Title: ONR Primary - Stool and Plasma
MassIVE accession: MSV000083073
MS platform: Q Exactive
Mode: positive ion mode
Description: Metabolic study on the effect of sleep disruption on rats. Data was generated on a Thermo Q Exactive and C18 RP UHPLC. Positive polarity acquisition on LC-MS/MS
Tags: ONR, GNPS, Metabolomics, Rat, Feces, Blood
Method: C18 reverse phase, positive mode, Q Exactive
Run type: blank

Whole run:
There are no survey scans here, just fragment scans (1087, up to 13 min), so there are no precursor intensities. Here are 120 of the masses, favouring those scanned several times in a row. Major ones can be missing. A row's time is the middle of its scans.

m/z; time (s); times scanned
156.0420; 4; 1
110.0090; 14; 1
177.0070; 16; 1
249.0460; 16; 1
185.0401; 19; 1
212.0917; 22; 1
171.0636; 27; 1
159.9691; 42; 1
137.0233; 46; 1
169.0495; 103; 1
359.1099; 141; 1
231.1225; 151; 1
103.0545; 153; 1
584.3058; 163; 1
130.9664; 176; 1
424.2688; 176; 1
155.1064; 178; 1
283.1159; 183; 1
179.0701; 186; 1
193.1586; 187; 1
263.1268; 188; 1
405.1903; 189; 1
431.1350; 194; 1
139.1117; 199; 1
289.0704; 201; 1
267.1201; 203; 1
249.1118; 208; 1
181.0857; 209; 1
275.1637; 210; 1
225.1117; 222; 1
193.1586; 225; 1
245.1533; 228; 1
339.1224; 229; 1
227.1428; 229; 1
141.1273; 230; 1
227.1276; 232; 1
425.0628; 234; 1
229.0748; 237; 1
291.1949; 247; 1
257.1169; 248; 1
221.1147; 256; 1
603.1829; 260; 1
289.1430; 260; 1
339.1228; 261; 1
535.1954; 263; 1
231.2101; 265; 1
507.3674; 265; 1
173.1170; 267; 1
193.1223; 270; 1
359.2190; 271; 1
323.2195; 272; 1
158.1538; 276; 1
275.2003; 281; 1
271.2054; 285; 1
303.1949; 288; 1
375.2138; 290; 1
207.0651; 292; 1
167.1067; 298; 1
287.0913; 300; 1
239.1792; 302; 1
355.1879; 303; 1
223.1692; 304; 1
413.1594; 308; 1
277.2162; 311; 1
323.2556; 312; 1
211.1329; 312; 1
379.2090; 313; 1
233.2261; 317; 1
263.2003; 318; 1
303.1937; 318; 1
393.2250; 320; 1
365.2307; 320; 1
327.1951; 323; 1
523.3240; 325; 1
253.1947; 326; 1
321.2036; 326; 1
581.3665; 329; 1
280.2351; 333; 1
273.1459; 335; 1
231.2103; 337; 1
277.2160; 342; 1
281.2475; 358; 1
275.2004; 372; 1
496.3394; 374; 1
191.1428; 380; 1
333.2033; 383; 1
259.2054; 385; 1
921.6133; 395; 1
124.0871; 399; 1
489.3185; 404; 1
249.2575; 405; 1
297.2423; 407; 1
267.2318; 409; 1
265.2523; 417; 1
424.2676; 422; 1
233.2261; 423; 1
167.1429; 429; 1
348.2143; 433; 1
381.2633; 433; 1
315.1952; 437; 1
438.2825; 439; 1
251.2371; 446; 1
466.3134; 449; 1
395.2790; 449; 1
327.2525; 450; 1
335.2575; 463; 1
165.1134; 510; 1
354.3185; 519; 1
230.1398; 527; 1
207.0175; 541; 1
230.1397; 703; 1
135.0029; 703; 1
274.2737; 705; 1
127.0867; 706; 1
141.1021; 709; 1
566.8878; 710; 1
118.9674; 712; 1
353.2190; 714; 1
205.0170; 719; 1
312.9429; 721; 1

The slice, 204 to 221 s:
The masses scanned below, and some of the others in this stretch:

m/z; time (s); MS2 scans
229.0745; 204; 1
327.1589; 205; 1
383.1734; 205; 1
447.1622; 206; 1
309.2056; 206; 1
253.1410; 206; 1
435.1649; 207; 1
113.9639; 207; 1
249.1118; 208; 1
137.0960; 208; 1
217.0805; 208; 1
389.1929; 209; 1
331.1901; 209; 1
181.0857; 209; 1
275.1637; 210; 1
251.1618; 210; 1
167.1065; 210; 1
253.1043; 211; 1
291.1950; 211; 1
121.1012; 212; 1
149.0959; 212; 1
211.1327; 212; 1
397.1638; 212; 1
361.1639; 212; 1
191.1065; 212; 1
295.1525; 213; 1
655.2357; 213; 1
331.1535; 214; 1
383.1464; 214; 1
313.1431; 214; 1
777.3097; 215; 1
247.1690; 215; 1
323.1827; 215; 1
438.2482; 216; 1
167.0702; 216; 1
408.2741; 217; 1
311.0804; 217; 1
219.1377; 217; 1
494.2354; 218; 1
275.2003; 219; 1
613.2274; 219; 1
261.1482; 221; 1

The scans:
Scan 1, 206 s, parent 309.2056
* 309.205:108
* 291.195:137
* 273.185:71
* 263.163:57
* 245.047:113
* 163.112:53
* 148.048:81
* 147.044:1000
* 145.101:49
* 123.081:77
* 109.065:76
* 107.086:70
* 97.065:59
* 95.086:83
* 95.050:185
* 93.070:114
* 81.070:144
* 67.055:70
Ion formula C18H29O4+; adduct and structure open.
Peak formulas, by exact mass: 309.205: C18H29O4+ precursor | 273.185: C18H25O2+ loss of 2 H2O | 163.112: C11H15O+ | 147.044: C9H7O2+ | 145.101: C11H13+ | 123.081: C8H11O+ | 109.065: C7H9O+ | 107.086: C8H11+ | 97.065: C6H9O+ | 95.086: C7H11+ | 95.050: C6H7O+ | 93.070: C7H9+ | 81.070: C6H9+ | 67.055: C5H7+

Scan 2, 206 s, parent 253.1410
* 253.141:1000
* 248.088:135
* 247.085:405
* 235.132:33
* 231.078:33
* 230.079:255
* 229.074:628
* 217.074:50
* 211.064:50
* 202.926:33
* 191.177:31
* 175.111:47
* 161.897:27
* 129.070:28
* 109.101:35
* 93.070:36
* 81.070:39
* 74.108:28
Fragments with one fitting formula: 109.101 C8H13+, 81.070 C6H9+.

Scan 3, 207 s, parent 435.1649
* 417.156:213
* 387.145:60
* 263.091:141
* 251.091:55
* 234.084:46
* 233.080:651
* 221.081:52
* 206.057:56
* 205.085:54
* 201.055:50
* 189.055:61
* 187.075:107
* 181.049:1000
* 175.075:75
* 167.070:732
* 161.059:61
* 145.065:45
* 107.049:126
Ion C22H27O9+, likely [M+H]+ of C22H26O9; structure open. Likely class: Furanoid lignans.
Peak formulas, by exact mass: 417.156: C22H25O8+ loss of H2O | 387.145: C21H23O7+ loss of CH4O2 | 263.091: C14H15O5+ | 251.091: C13H15O5+ | 221.081: C12H13O4+ | 205.085: C12H13O3+ | 201.055: C12H9O3+ | 189.055: C11H9O3+ | 187.075: C12H11O2+ | 181.049: C9H9O4+ | 175.075: C11H11O2+ | 167.070: C9H11O3+ | 145.065: C10H9O+ | 107.049: C7H7O+
Possible structures for C22H26O9 [M+H]+ (probability): Ciwujiatone, COc1cc(C(=O)C2COC(c3cc(OC)c(O)c(OC)c3)C2CO)cc(OC)c1O: 45% | COc1cc(C2OCC3C2COC3(O)c2cc(OC)c(O)c(OC)c2)cc(OC)c1O (in silico): 3% | other: 52%

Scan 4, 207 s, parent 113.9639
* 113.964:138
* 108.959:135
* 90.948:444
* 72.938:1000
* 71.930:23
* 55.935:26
Reads as iron adduct ion (FeC2H4NO+).

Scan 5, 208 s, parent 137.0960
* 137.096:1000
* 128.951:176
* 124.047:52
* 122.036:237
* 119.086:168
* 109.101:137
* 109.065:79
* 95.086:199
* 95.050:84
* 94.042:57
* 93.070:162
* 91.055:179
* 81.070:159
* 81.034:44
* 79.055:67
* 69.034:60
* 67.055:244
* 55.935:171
Ion formula C9H13O+; adduct and structure open.
Peak formulas, by exact mass: 137.096: C9H13O+ precursor | 119.086: C9H11+ loss of H2O | 109.101: C8H13+ loss of CO | 109.065: C7H9O+ loss of C2H4 | 95.086: C7H11+ loss of C2H2O | 95.050: C6H7O+ loss of C3H6 | 94.042: C6H6O+• | 93.070: C7H9+ loss of C2H4O | 91.055: C7H7+ loss of C2H6O | 81.070: C6H9+ loss of C3H4O | 81.034: C5H5O+ loss of C4H8 | 79.055: C6H7+ loss of C3H6O | 69.034: C4H5O+ loss of C5H8 | 67.055: C5H7+ loss of C4H6O

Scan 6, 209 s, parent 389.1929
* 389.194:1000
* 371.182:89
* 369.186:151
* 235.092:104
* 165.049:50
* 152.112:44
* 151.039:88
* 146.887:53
Tentative composition C20H30NaO6+. A better scan would help confirm this.

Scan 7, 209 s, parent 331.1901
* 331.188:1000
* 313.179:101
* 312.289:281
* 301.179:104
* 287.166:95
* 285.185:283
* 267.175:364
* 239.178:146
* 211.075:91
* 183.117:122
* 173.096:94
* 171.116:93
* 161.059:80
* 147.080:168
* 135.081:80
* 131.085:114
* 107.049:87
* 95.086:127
Ion formula C20H27O4+; adduct and structure open.
Peak formulas, by exact mass: 331.188: C20H27O4+ precursor | 287.166: C18H23O3+ loss of C2H4O | 285.185: C19H25O2+ loss of CH2O2 | 267.175: C19H23O+ loss of CH2O2 + H2O | 183.117: C14H15+ | 173.096: C12H13O+ | 171.116: C13H15+ | 147.080: C10H11O+ | 135.081: C9H11O+ | 131.085: C10H11+ | 107.049: C7H7O+ | 95.086: C7H11+
Possible structures for C20H26O4 [M+H]+ (probability): C=C1CC23CC1CC(=O)C2C1(C)CCCC2(C)C(=O)OC(C21)C3O: 13% | C=C1C(=O)C23CCC4C5(C)CCCC4(OC5=O)C2(C)CCC1(O)C3: 4% | CC1(C(=O)O)CCCC2(C)C1CCC1(C=O)c3occc3CCC12: 3% | other: 80%

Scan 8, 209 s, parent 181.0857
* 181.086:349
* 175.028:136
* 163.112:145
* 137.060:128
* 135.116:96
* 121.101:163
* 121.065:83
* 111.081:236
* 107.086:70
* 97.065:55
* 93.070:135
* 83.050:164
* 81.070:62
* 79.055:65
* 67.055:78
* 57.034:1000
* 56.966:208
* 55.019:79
Ion formula C10H13O3+; adduct and structure open.
Peak formulas, by exact mass: 181.086: C10H13O3+ precursor | 137.060: C8H9O2+ loss of C2H4O | 121.065: C8H9O+ loss of C2H4O2 | 111.081: C7H11O+ loss of C3H2O2 | 107.086: C8H11+ loss of C2H2O3 | 97.065: C6H9O+ loss of C4H4O2 | 93.070: C7H9+ loss of C3H4O3 | 83.050: C5H7O+ loss of C5H6O2 | 81.070: C6H9+ | 79.055: C6H7+ | 67.055: C5H7+ | 57.034: C3H5O+ | 55.019: C3H3O+

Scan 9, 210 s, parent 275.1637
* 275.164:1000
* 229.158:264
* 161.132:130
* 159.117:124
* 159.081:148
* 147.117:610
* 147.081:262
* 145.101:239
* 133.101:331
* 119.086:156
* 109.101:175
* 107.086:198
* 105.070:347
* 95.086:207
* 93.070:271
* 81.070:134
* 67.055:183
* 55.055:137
Ion formula C17H23O3+; adduct and structure open.
Peak formulas, by exact mass: 275.164: C17H23O3+ precursor | 229.158: C16H21O+ loss of CH2O2 | 161.132: C12H17+ | 159.117: C12H15+ | 159.081: C11H11O+ | 147.117: C11H15+ | 147.081: C10H11O+ | 145.101: C11H13+ | 133.101: C10H13+ | 119.086: C9H11+ | 109.101: C8H13+ | 107.086: C8H11+ | 105.070: C8H9+ | 95.086: C7H11+ | 93.070: C7H9+ | 81.070: C6H9+ | 67.055: C5H7+ | 55.055: C4H7+

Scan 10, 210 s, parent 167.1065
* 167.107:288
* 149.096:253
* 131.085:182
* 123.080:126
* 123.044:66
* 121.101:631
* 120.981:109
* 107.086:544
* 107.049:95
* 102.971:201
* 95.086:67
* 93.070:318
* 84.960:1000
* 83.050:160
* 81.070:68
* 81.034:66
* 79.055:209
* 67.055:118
Ion formula C10H15O2+; adduct and structure open.
Peak formulas, by exact mass: 167.107: C10H15O2+ precursor | 149.096: C10H13O+ loss of H2O | 131.085: C10H11+ loss of 2 H2O | 123.080: C8H11O+ loss of C2H4O | 123.044: C7H7O2+ loss of C3H8 | 121.101: C9H13+ loss of CH2O2 | 107.086: C8H11+ loss of C2H4O2 | 107.049: C7H7O+ loss of C3H8O | 95.086: C7H11+ loss of C3H4O2 | 93.070: C7H9+ loss of C3H6O2 | 83.050: C5H7O+ loss of C5H8O | 81.070: C6H9+ loss of C4H6O2 | 81.034: C5H5O+ loss of C5H10O | 79.055: C6H7+ loss of C4H8O2 | 67.055: C5H7+

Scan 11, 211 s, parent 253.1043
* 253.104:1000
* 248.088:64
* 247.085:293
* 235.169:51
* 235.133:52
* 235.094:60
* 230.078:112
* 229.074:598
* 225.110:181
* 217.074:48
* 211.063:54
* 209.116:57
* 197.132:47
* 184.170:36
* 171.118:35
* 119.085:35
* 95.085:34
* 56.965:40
Tentative composition C11H18NaO5+. This ion alone may not settle the call.

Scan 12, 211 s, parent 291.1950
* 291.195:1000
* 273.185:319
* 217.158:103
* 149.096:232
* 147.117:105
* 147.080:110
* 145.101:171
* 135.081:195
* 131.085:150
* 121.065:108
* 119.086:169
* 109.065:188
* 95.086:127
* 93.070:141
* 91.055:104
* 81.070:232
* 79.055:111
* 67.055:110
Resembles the [M+H-H2O]+ spectrum of FA 18:3;O2 (m/z 293.2111); the precursor differs by -H2. Ion formula C18H27O3+. The link is tentative.
Peak formulas, by exact mass: 291.195: C18H27O3+ precursor | 273.185: C18H25O2+ loss of H2O | 149.096: C10H13O+ | 147.117: C11H15+ | 147.080: C10H11O+ | 145.101: C11H13+ | 135.081: C9H11O+ | 131.085: C10H11+ | 121.065: C8H9O+ | 119.086: C9H11+ | 109.065: C7H9O+ | 95.086: C7H11+ | 93.070: C7H9+ | 91.055: C7H7+ | 81.070: C6H9+ | 79.055: C6H7+ | 67.055: C5H7+

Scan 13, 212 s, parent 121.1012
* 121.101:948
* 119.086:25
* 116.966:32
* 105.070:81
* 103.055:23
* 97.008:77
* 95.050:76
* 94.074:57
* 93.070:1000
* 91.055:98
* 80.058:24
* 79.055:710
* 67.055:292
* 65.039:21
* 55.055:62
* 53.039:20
Ion formula C9H13+; adduct and structure open.
Peak formulas, by exact mass: 121.101: C9H13+ precursor | 105.070: C8H9+ loss of CH4 | 93.070: C7H9+ loss of C2H4 | 91.055: C7H7+ loss of C2H6 | 79.055: C6H7+ loss of C3H6 | 67.055: C5H7+ loss of C4H6 | 55.055: C4H7+ loss of C5H6

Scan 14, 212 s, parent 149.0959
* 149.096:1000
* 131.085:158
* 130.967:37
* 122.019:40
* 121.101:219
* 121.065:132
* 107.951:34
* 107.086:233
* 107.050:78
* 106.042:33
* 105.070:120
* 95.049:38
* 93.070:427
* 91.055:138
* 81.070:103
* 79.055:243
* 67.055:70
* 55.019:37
Ion formula C10H13O+; adduct and structure open.
Peak formulas, by exact mass: 149.096: C10H13O+ precursor | 131.085: C10H11+ loss of H2O | 121.101: C9H13+ loss of CO | 121.065: C8H9O+ loss of C2H4 | 107.086: C8H11+ loss of C2H2O | 107.050: C7H7O+ loss of C3H6 | 105.070: C8H9+ loss of C2H4O | 95.049: C6H7O+ loss of C4H6 | 93.070: C7H9+ loss of C3H4O | 91.055: C7H7+ loss of C3H6O | 81.070: C6H9+ loss of C4H4O | 79.055: C6H7+ loss of C4H6O | 67.055: C5H7+ loss of C5H6O | 55.019: C3H3O+ loss of C7H10

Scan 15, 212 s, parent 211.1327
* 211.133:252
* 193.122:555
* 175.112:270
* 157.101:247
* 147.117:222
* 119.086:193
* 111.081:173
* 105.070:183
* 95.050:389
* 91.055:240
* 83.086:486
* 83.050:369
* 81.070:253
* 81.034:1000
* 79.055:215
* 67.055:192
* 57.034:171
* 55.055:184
Ion formula C12H19O3+; adduct and structure open.
Peak formulas, by exact mass: 211.133: C12H19O3+ precursor | 193.122: C12H17O2+ loss of H2O | 175.112: C12H15O+ loss of 2 H2O | 157.101: C12H13+ loss of 3 H2O | 147.117: C11H15+ loss of CH2O2 + H2O | 119.086: C9H11+ loss of C3H8O3 | 111.081: C7H11O+ | 105.070: C8H9+ | 95.050: C6H7O+ | 91.055: C7H7+ | 83.086: C6H11+ | 83.050: C5H7O+ | 81.070: C6H9+ | 81.034: C5H5O+ | 79.055: C6H7+ | 67.055: C5H7+ | 57.034: C3H5O+ | 55.055: C4H7+

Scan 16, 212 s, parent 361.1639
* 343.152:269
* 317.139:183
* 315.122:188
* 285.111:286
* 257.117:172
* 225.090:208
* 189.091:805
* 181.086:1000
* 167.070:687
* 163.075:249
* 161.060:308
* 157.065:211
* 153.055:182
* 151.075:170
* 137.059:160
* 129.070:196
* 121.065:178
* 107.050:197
Ion formula C20H25O6+; adduct and structure open.
Peak formulas, by exact mass: 317.139: C18H21O5+ loss of C2H4O | 189.091: C12H13O2+ | 181.086: C10H13O3+ | 167.070: C9H11O3+ | 163.075: C10H11O2+ | 161.060: C10H9O2+ | 157.065: C11H9O+ | 153.055: C8H9O3+ | 151.075: C9H11O2+ | 137.059: C8H9O2+ | 129.070: C10H9+ | 121.065: C8H9O+ | 107.050: C7H7O+

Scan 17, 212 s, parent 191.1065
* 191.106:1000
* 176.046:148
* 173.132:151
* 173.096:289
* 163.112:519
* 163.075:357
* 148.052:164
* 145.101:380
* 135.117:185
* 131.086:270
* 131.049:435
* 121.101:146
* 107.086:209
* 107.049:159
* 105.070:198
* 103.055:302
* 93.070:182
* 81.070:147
Ion formula C12H15O2+; adduct and structure open.
Peak formulas, by exact mass: 191.106: C12H15O2+ precursor | 173.096: C12H13O+ loss of H2O | 163.112: C11H15O+ loss of CO | 163.075: C10H11O2+ loss of C2H4 | 148.052: C9H8O2+• | 145.101: C11H13+ loss of CH2O2 | 135.117: C10H15+ loss of C2O2 | 131.086: C10H11+ loss of C2H4O2 | 131.049: C9H7O+ loss of C3H8O | 121.101: C9H13+ loss of C3H2O2 | 107.086: C8H11+ loss of C4H4O2 | 107.049: C7H7O+ loss of C5H8O | 105.070: C8H9+ loss of C4H6O2 | 103.055: C8H7+ loss of C4H8O2 | 93.070: C7H9+ loss of C5H6O2 | 81.070: C6H9+

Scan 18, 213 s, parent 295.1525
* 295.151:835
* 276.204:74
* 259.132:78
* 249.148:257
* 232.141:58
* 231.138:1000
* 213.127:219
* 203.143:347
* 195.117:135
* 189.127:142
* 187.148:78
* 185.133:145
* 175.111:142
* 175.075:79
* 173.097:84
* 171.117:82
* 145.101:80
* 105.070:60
Precursor loses CH2O2 to 249.148, CH2O2 + H2O to 231.138. Fragments with one fitting formula: 145.101 C11H13+, 105.070 C8H9+.

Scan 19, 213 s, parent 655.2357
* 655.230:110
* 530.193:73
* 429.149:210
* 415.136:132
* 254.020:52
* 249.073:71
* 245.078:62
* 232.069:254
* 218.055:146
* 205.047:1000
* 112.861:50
Ion C32H40NaO13+, likely [M+Na]+ of C32H40O13; structure open.
Peak formulas, by exact mass: 655.230: C32H40NaO13+ precursor | 415.136: C20H24NaO8+ | 249.073: C11H14NaO5+ | 245.078: C12H14NaO4+ | 218.055: C10H11NaO4+• | 205.047: C9H10NaO4+
Possible structures for C32H40O13 [M+Na]+ (probability): COc1cc(C(O)C(CO)Oc2c(OC)cc(C(O)C(CO)Oc3c(OC)cc(C=CCO)cc3OC)cc2OC)ccc1O (in silico): 8% | COc1cc(C(O)C(CO)Oc2c(OC)cc(C=CCO)cc2OC)ccc1OC(CO)C(O)c1cc(OC)c(O)c(OC)c1 (in silico): 3% | other: 89%

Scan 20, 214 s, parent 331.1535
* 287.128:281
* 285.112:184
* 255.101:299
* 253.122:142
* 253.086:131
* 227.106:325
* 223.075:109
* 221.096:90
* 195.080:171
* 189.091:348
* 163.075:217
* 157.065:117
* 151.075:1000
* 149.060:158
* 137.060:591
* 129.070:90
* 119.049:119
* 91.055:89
Ion C19H23O5+, likely [M+H]+ of C19H22O5; structure open.
Peak formulas, by exact mass: 287.128: C17H19O4+ loss of C2H4O | 255.101: C16H15O3+ loss of C3H8O2 | 253.122: C17H17O2+ loss of C2H6O3 | 253.086: C16H13O3+ | 227.106: C15H15O2+ | 221.096: C16H13O+ | 195.080: C14H11O+ | 189.091: C12H13O2+ | 163.075: C10H11O2+ | 157.065: C11H9O+ | 151.075: C9H11O2+ | 149.060: C9H9O2+ | 137.060: C8H9O2+ | 129.070: C10H9+ | 119.049: C8H7O+ | 91.055: C7H7+

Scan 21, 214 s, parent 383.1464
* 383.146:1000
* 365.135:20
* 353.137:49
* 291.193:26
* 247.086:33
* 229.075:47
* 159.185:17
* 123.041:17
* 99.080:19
Tentative composition C20H24NaO6+.

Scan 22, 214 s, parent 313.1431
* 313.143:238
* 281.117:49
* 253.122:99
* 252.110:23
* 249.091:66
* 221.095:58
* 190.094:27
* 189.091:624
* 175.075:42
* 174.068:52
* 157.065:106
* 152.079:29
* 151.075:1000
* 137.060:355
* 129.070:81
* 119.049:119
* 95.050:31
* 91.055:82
Elutes with scan 20, and the two masses fit one molecule, C19H22O5, as [M+H]+ there and [M+H-H2O]+ here. The ion is then C19H21O4+.
Peak formulas, by exact mass: 313.143: C19H21O4+ precursor | 281.117: C18H17O3+ loss of CH4O | 253.122: C17H17O2+ loss of C2H4O2 | 189.091: C12H13O2+ | 175.075: C11H11O2+ | 157.065: C11H9O+ | 151.075: C9H11O2+ | 137.060: C8H9O2+ | 129.070: C10H9+ | 119.049: C8H7O+ | 91.055: C7H7+

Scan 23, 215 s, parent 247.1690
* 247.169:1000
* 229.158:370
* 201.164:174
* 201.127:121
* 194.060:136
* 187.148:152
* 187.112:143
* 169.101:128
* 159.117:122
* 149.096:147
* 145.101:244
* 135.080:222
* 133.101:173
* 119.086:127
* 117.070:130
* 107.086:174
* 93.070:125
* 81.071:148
Ion formula C16H23O2+; adduct and structure open.
Peak formulas, by exact mass: 247.169: C16H23O2+ precursor | 229.158: C16H21O+ loss of H2O | 201.164: C15H21+ loss of CH2O2 | 201.127: C14H17O+ loss of C2H6O | 187.148: C14H19+ loss of C2H4O2 | 187.112: C13H15O+ loss of C3H8O | 169.101: C13H13+ | 159.117: C12H15+ loss of C4H8O2 | 149.096: C10H13O+ loss of C6H10O | 145.101: C11H13+ | 135.080: C9H11O+ | 133.101: C10H13+ | 119.086: C9H11+ | 117.070: C9H9+ | 107.086: C8H11+ | 93.070: C7H9+ | 81.071: C6H9+

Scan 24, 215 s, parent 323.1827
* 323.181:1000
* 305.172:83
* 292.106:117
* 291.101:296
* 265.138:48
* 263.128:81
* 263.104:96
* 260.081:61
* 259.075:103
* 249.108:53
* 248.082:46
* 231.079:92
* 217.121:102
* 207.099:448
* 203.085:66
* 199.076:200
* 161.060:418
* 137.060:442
Unassigned.

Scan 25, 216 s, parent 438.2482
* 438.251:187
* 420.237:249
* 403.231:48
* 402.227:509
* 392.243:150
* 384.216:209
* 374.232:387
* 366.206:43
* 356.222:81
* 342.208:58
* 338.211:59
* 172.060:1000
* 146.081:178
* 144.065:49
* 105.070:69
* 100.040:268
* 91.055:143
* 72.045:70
Ion C23H36NO7+, likely [M+H]+ of C23H35NO7; structure open.
Peak formulas, by exact mass: 438.251: C23H36NO7+ precursor | 356.222: C22H30NO3+ | 172.060: C7H10NO4+ | 146.081: C6H12NO3+ | 144.065: C6H10NO3+ | 105.070: C8H9+ | 100.040: C4H6NO2+ | 91.055: C7H7+ | 72.045: C3H6NO+

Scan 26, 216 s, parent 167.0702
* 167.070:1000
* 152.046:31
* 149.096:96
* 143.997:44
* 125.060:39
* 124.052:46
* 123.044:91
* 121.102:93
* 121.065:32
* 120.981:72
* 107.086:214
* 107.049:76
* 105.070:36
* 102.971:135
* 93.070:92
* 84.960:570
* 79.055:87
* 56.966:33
Tentative composition C9H11O3+. May be an in-source fragment.

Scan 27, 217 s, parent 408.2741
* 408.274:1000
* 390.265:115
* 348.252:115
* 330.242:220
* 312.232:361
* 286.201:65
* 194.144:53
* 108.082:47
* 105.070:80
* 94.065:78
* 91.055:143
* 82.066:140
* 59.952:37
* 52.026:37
Ion formula C23H38NO5+; adduct and structure open.

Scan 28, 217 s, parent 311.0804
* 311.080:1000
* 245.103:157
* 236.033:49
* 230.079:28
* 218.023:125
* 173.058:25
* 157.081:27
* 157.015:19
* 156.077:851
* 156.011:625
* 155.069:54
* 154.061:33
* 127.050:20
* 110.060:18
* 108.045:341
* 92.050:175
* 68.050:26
Putatively Sulfadimethoxine (C12H14N4O4S, [M+H]+): COc1cc(NS(=O)(=O)c2ccc(N)cc2)nc(OC)n1 The isomer Sulfadoxine (COc1ncnc(NS(=O)(=O)c2ccc(N)cc2)c1OC) fits about as well. Compound class: Benzenoids / Benzene and substituted derivatives.
Peak formulas, by exact mass: 311.080: C12H15N4O4S+ precursor | 245.103: C12H13N4O2+ loss of H2O2S | 218.023: C6H8N3O4S+ loss of C6H7N | 156.077: C6H10N3O2+ | 156.011: C6H6NO2S+ | 154.061: C6H8N3O2+ | 127.050: C5H7N2O2+ | 110.060: C6H8NO+ | 108.045: C6H6NO+ | 92.050: C6H6N+

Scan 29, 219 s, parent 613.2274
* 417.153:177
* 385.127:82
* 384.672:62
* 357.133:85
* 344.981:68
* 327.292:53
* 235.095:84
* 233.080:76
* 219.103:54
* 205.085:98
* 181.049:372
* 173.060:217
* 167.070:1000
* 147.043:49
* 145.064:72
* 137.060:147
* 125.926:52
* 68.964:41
Tentative composition C32H37O12+. Likely class: Furanoid lignans.
Peak formulas, by exact mass: 219.103: C13H15O3+ | 181.049: C9H9O4+ | 173.060: C11H9O2+ | 167.070: C9H11O3+ | 137.060: C8H9O2+

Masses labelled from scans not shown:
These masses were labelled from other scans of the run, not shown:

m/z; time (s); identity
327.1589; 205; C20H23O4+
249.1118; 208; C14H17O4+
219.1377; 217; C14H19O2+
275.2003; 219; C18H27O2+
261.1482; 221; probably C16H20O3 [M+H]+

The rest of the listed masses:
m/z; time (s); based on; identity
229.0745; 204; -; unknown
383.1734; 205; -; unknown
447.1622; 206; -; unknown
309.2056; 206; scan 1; C18H29O4+
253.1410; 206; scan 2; unknown
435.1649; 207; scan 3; probably C22H26O9 [M+H]+
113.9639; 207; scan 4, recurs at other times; probably an iron adduct ion (perhaps background, or a peak's tail)
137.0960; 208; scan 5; C9H13O+
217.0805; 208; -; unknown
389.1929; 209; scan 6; tentatively C20H30NaO6+
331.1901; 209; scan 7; C20H27O4+
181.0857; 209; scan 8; C10H13O3+
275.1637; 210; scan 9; C17H23O3+
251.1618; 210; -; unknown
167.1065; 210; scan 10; C10H15O2+
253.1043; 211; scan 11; tentatively C11H18NaO5+
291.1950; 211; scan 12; C18H27O3+
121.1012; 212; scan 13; C9H13+
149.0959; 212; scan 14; C10H13O+
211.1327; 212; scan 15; C12H19O3+
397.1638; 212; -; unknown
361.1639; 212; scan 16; C20H25O6+
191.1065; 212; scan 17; C12H15O2+
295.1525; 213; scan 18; unknown
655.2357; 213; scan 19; probably C32H40O13 [M+Na]+
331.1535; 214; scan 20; probably C19H22O5 [M+H]+
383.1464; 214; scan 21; tentatively C20H24NaO6+
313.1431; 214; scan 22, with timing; probably [M+H-H2O]+ of the molecule that gives 331.1535 (C19H22O5)
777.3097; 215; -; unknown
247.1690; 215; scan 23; C16H23O2+
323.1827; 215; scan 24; unknown
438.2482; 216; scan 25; probably C23H35NO7 [M+H]+
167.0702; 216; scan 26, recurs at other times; tentatively C9H11O3+ (perhaps background, or a peak's tail)
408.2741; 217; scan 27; probably C23H38NO5+
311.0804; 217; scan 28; putatively Sulfadimethoxine or an isomer, C12H14N4O4S [M+H]+, often an added standard
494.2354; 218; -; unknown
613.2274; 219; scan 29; tentatively C32H37O12+

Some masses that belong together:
- At 214 s, 2 masses probably come from one molecule, C19H22O5: 331.1535 [M+H]+ and 313.1431 [M+H-H2O]+.